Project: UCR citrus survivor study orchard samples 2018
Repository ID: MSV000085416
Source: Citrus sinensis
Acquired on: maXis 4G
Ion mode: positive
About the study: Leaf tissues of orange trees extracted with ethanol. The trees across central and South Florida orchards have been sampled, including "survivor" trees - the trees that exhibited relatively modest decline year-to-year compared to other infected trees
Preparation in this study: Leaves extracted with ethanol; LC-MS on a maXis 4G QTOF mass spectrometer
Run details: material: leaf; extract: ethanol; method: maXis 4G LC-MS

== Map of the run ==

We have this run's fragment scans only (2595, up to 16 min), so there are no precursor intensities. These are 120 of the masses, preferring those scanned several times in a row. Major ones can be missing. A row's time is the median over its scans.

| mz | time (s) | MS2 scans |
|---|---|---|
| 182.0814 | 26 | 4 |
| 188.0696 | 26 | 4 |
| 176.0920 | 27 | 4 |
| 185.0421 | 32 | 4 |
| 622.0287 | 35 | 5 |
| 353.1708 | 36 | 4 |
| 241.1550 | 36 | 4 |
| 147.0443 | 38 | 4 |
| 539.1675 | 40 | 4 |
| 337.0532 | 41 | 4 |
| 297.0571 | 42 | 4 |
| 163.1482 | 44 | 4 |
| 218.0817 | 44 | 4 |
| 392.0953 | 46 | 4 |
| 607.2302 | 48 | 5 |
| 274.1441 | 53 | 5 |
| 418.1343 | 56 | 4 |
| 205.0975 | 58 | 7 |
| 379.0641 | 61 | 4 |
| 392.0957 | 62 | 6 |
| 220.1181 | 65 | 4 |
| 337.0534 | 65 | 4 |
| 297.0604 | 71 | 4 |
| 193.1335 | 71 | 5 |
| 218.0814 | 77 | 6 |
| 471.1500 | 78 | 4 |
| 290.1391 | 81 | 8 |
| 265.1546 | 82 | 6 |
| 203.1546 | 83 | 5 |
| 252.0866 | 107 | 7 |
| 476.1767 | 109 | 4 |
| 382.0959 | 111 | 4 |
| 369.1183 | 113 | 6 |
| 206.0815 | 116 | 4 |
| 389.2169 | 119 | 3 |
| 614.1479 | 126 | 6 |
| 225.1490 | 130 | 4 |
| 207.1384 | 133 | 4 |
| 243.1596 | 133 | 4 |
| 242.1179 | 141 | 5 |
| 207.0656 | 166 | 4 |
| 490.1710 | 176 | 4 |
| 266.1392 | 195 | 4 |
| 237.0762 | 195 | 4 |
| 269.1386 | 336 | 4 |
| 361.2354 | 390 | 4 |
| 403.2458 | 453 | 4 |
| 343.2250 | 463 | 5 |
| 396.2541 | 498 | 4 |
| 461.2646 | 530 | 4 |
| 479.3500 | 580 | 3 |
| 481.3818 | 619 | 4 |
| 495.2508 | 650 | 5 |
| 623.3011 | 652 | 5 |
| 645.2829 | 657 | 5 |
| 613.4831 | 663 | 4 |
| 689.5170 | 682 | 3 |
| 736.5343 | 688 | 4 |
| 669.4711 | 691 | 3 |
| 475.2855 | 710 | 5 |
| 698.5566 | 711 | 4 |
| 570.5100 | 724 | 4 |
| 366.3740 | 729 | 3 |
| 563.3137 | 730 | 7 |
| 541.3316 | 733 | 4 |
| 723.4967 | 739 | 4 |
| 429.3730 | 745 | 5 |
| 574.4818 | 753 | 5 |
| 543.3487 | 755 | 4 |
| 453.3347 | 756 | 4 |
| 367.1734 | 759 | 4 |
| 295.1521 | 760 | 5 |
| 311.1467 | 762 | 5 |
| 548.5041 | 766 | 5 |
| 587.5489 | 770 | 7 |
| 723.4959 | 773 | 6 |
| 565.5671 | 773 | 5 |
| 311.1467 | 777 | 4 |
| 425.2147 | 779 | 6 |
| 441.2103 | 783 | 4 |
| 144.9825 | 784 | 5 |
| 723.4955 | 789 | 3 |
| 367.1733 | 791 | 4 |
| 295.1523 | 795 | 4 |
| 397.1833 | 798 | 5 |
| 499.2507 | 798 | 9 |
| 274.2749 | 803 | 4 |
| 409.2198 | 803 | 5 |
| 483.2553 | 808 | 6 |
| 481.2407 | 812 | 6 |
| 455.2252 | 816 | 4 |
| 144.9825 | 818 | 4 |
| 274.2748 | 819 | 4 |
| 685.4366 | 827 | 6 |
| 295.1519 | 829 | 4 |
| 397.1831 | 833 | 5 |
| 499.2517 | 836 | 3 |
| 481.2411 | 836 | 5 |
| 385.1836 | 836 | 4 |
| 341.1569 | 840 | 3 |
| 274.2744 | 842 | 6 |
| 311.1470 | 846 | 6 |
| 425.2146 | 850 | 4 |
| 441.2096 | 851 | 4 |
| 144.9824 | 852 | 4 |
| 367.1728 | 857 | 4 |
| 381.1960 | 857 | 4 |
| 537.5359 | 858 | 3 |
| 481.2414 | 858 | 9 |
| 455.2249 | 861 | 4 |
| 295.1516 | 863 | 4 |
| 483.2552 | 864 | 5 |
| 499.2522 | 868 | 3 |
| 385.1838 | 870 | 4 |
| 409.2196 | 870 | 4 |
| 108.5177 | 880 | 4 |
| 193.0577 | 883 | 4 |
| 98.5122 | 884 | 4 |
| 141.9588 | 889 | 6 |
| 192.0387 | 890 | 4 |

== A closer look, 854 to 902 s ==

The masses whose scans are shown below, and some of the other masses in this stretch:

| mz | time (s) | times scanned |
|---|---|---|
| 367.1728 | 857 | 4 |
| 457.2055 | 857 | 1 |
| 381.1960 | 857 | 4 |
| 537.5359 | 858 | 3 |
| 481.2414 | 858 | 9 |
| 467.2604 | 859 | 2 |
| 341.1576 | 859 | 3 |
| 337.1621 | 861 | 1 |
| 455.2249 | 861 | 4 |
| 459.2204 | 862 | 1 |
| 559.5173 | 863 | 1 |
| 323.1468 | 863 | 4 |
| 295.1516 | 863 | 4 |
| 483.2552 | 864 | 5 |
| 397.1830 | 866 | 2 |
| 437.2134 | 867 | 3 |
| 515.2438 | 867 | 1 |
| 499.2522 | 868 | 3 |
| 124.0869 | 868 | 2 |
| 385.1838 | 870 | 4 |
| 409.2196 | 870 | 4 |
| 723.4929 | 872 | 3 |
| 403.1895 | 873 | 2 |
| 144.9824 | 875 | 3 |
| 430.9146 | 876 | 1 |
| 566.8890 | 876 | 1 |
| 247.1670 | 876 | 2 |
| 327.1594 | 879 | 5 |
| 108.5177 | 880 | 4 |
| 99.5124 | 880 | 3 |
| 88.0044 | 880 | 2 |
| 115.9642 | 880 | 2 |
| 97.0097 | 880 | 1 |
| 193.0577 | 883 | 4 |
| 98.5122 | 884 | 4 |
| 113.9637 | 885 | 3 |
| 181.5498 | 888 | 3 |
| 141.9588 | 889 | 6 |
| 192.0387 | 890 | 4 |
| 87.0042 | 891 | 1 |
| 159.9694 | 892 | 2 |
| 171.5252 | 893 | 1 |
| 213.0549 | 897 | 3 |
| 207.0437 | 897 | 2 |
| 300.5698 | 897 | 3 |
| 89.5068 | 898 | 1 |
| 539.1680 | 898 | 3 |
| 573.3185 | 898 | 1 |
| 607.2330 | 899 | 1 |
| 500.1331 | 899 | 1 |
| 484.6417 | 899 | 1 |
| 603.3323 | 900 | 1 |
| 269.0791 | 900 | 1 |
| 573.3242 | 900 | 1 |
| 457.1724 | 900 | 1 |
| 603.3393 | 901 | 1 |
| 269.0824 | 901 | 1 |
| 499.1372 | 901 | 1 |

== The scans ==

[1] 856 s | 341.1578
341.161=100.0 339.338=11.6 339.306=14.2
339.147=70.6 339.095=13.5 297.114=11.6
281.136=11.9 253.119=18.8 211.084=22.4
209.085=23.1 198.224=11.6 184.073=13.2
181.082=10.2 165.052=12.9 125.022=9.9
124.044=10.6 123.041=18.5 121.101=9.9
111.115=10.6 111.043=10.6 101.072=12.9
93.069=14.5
Losses from the precursor: C2H4O2 to 281.136. Low-mass fragments fit 121.101 C9H13+.

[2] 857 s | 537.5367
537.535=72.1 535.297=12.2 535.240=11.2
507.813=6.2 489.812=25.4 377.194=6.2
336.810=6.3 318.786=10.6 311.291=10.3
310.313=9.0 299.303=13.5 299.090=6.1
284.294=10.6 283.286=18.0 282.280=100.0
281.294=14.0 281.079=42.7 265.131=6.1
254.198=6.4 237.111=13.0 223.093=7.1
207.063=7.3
Tentative composition C34H69N2O2+.

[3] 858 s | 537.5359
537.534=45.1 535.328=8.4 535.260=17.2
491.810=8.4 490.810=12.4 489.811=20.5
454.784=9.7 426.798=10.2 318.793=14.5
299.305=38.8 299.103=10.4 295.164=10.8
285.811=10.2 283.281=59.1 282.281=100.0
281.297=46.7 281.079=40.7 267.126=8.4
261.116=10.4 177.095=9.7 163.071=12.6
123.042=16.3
Likely formula C34H68N2O2 ([M+H]+, ion C34H69N2O2+).

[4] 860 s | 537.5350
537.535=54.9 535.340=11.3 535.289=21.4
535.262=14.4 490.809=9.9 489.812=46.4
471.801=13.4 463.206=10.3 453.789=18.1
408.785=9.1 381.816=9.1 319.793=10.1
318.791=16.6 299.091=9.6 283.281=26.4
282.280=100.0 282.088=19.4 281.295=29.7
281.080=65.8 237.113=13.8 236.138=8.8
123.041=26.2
Tentative composition C34H69N2O2+. This scan alone may not settle the call. Much of the strong signal is not assigned to this ion.

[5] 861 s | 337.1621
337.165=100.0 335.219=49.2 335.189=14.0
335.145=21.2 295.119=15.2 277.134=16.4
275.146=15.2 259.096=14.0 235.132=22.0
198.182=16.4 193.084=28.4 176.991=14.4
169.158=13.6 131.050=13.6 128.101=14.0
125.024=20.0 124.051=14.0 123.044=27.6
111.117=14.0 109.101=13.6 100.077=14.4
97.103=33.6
Low-mass fragments fit 124.051 C5H6N3O+, 123.044 C7H7O2+, 111.117 C8H15+, 109.101 C8H13+.

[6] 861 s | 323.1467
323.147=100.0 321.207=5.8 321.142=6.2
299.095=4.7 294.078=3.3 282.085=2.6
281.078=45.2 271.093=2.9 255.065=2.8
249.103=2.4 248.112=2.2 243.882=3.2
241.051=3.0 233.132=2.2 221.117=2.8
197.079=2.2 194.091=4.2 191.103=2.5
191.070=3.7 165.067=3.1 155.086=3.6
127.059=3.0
Tentative composition C15H24NaO6+. This scan alone may not settle the call.

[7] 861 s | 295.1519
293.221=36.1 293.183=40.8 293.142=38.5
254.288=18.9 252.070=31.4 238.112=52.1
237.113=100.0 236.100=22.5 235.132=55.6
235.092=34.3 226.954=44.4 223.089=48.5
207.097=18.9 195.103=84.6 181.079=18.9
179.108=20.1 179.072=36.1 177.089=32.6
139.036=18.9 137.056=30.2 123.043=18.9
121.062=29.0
Reads as inorganic or metal-containing ion. This scan alone may not settle the call.

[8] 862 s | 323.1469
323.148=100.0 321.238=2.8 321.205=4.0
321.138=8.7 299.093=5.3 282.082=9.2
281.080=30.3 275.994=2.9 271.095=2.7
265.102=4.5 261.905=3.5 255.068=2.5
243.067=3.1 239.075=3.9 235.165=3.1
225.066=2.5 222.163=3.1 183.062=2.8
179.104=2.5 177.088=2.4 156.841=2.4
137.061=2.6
Tentative composition C15H24NaO6+. This scan alone may not settle the call.

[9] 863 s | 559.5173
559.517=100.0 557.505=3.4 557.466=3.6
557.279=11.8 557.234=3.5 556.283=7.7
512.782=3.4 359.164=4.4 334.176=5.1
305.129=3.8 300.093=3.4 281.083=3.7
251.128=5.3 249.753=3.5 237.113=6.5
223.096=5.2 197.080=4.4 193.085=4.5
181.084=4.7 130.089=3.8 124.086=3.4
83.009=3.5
Appears at about the same time as scan 3, and the two masses fit one molecule, C34H68N2O2, as [M+H]+ there and [M+Na]+ here. The ion is then C34H68N2NaO2+.

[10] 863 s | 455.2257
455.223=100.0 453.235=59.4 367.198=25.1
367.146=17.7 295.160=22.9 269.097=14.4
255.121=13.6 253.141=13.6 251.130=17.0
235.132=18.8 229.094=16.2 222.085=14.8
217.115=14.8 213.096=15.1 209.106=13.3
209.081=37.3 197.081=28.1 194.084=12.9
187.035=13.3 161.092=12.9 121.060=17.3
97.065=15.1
Low-mass fragments fit 161.092 C6H13N2O3+, 97.065 C6H9O+.

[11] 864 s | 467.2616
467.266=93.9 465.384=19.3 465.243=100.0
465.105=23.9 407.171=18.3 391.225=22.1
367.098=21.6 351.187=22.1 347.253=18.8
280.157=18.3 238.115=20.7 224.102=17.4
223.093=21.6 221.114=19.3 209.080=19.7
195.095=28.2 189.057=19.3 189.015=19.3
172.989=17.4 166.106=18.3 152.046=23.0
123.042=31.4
Low-mass fragments fit 152.046 C6H6N3O2+.

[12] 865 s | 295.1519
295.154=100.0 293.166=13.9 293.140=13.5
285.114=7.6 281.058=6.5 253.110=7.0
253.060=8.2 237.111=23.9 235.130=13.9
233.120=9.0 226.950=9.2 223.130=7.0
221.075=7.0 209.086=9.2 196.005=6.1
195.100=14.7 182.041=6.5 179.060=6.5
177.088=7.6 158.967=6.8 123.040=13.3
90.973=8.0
Reads as inorganic or metal-containing ion. This scan alone may not settle the call.

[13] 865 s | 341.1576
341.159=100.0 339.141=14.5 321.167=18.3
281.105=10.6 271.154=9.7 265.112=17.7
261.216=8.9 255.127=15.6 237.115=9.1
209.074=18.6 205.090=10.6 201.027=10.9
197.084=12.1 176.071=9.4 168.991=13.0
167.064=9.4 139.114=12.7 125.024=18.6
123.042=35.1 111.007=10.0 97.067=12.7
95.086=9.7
Low-mass fragments fit 125.024 C6H5O3+, 111.007 C5H3O3+, 95.086 C7H11+.

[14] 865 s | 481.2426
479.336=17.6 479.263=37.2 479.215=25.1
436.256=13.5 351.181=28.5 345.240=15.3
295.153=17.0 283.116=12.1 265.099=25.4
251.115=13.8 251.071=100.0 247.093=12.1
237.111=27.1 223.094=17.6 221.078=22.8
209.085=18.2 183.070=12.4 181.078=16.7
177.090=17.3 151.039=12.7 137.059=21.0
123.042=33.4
Unassigned.

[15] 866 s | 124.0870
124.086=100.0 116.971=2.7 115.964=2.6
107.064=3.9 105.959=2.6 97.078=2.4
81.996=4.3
Likely formula C6H9N3 ([M+H]+, ion C6H10N3+).

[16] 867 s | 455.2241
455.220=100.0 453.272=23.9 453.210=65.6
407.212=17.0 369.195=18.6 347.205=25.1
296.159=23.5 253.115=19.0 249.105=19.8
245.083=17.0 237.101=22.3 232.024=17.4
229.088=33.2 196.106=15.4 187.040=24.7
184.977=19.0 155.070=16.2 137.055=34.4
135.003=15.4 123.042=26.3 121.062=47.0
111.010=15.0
No confident match or formula.

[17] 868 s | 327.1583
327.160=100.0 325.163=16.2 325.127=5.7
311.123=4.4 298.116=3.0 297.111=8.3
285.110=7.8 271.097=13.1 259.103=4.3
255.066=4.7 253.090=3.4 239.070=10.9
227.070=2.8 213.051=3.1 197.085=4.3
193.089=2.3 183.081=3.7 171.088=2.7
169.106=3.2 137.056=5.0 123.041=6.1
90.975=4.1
The ion is C20H23O4+. This scan alone may not settle the call.

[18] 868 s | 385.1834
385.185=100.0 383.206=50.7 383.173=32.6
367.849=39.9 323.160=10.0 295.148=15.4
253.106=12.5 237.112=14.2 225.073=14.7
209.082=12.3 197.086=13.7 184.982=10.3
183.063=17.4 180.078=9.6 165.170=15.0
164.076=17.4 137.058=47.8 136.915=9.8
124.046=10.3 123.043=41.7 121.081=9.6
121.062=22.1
No confident match or formula.

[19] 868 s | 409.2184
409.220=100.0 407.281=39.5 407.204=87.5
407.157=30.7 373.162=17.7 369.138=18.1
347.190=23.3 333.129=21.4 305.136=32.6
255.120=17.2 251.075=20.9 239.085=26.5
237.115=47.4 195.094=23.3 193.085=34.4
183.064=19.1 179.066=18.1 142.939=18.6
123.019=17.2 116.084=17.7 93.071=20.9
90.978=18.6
Low-mass fragments fit 123.019 C5H3N2O2+, 93.071 C7H9+.

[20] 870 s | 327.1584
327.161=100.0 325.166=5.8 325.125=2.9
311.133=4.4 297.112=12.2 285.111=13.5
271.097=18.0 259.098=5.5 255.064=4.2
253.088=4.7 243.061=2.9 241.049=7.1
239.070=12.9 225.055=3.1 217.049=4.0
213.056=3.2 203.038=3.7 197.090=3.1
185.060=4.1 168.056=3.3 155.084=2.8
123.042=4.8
The ion is C20H23O4+. This scan alone may not settle the call.

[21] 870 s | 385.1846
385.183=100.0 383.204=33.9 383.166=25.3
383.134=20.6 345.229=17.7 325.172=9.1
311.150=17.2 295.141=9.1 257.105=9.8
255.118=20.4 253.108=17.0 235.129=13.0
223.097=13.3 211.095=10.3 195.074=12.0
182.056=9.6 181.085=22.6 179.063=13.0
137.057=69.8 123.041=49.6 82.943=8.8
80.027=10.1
No confident match or formula.

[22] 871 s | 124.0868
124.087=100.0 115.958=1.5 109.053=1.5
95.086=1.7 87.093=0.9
Tentative composition C6H10N3+.

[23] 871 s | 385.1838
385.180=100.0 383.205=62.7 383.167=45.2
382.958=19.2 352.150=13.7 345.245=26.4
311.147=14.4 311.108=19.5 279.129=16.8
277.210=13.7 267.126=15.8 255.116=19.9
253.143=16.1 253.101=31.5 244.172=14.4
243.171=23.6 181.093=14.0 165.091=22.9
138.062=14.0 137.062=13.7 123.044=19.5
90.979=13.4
Losses from the precursor: C5H8O4 to 253.143.

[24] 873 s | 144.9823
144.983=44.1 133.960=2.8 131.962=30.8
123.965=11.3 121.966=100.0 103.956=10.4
Reads as inorganic or metal-containing ion.

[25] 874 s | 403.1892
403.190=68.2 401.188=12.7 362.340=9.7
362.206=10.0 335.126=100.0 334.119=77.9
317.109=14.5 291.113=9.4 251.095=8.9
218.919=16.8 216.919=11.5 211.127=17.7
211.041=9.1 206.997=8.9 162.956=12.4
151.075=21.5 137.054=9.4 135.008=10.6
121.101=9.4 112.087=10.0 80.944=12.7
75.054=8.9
Tentative composition C24H28NaO4+.
Peak formulas, by exact mass:
  121.101: C9H13+
  151.075: C9H11O2+
  334.119: C19H19NaO4+•
  335.126: C19H20NaO4+ (C5H8 lost)
  403.190: C24H28NaO4+ precursor

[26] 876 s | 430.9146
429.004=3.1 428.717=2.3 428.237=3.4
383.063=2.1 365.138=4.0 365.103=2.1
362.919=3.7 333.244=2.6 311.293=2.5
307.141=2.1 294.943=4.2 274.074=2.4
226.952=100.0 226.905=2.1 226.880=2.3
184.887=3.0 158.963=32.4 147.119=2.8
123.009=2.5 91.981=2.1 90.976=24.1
Reads as salt cluster ion.

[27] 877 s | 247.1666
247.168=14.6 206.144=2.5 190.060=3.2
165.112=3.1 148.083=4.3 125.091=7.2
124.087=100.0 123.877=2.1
The ion is C12H19N6+. This scan alone may not settle the call.
Peak formulas, by exact mass:
  124.087: C6H10N3+
  247.168: C12H19N6+ precursor

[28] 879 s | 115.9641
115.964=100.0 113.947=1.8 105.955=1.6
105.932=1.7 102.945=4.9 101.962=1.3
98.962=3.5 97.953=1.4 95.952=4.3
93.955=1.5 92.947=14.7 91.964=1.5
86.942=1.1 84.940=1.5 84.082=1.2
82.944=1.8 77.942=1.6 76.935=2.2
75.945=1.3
Reads as inorganic or metal-containing ion.

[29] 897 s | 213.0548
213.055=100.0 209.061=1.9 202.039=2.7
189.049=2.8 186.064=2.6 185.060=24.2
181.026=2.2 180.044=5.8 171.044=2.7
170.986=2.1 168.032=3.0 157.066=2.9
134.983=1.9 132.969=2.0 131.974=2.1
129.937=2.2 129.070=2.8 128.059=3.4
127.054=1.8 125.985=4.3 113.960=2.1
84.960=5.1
The ion is C13H9O3+.
Peak formulas, by exact mass:
  127.054: C10H7+ (C3H2O3 lost)
  129.070: C10H9+ (C3O3 lost)
  157.066: C11H9O+ (C2O2 lost)
  171.044: C11H7O2+ (C2H2O lost)
  185.060: C12H9O2+ (CO lost)
  213.055: C13H9O3+ precursor

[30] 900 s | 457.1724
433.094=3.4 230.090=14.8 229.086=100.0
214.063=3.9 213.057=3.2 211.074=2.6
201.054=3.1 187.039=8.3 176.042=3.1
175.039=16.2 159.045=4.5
Formula candidates: C22H25N4O7+, score 0.53. Top candidate: [M+H]+ of C22H24N4O7. Under C22H25N4O7+: assigned product ions: 229.086 C14H13O3+, 187.039 C11H7O3+, 175.039 C10H7O3+, 159.045 C10H7O2+.

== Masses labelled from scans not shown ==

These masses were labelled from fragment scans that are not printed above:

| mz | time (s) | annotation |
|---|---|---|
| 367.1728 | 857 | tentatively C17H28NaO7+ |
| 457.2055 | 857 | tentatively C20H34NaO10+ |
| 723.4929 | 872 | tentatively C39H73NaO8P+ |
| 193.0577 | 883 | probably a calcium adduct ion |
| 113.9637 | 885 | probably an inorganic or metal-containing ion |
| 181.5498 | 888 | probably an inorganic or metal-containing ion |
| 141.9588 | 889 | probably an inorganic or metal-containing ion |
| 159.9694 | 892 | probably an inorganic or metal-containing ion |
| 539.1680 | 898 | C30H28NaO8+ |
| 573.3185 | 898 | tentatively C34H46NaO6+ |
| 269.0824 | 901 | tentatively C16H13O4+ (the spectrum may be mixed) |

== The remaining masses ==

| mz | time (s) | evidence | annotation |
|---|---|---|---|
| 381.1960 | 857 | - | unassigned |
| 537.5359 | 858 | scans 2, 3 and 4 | probably C34H68N2O2 [M+H]+ |
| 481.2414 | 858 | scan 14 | unassigned |
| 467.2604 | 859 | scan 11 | unassigned |
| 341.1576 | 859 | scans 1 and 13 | unassigned |
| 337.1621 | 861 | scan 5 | unassigned |
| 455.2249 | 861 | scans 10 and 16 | unassigned |
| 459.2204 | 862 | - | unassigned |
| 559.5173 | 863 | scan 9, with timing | probably [M+Na]+ of the molecule that gives 537.5359 (C34H68N2O2) |
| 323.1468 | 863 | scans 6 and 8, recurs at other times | tentatively C15H24NaO6+ (perhaps background, or a peak's tail) |
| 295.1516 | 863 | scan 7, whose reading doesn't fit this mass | unassigned |
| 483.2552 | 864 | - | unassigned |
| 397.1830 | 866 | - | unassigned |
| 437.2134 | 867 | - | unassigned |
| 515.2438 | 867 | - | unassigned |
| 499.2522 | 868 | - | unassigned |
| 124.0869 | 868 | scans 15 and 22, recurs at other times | probably C6H9N3 [M+H]+ (perhaps background, or a peak's tail) |
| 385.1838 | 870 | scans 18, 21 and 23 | unassigned |
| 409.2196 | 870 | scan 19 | unassigned |
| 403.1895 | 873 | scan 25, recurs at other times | tentatively C24H28NaO4+ (perhaps background, or a peak's tail) |
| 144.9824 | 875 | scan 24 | probably an inorganic or metal-containing ion |
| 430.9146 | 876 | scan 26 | probably a salt cluster ion |
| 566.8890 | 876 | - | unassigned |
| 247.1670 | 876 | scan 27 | probably C12H19N6+ |
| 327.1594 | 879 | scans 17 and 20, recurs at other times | probably C20H23O4+ (perhaps background, or a peak's tail) |
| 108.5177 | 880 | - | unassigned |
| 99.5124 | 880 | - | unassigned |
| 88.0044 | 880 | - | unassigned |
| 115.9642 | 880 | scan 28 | probably an inorganic or metal-containing ion |
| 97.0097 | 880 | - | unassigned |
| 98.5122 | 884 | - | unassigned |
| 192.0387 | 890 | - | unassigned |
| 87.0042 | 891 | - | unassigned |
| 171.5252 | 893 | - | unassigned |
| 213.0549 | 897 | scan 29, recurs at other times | C13H9O3+ (perhaps background, or a peak's tail) |
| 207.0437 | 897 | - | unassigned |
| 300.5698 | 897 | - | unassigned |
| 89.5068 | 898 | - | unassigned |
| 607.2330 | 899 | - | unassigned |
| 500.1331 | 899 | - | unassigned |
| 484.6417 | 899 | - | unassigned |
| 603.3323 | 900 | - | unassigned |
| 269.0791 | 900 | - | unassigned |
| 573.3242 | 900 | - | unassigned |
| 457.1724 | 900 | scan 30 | unassigned |
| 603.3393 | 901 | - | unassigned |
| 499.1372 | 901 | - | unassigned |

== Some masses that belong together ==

- At 858 s, 2 masses probably come from one molecule, C34H68N2O2: 537.5359 [M+H]+ and 559.5173 [M+Na]+.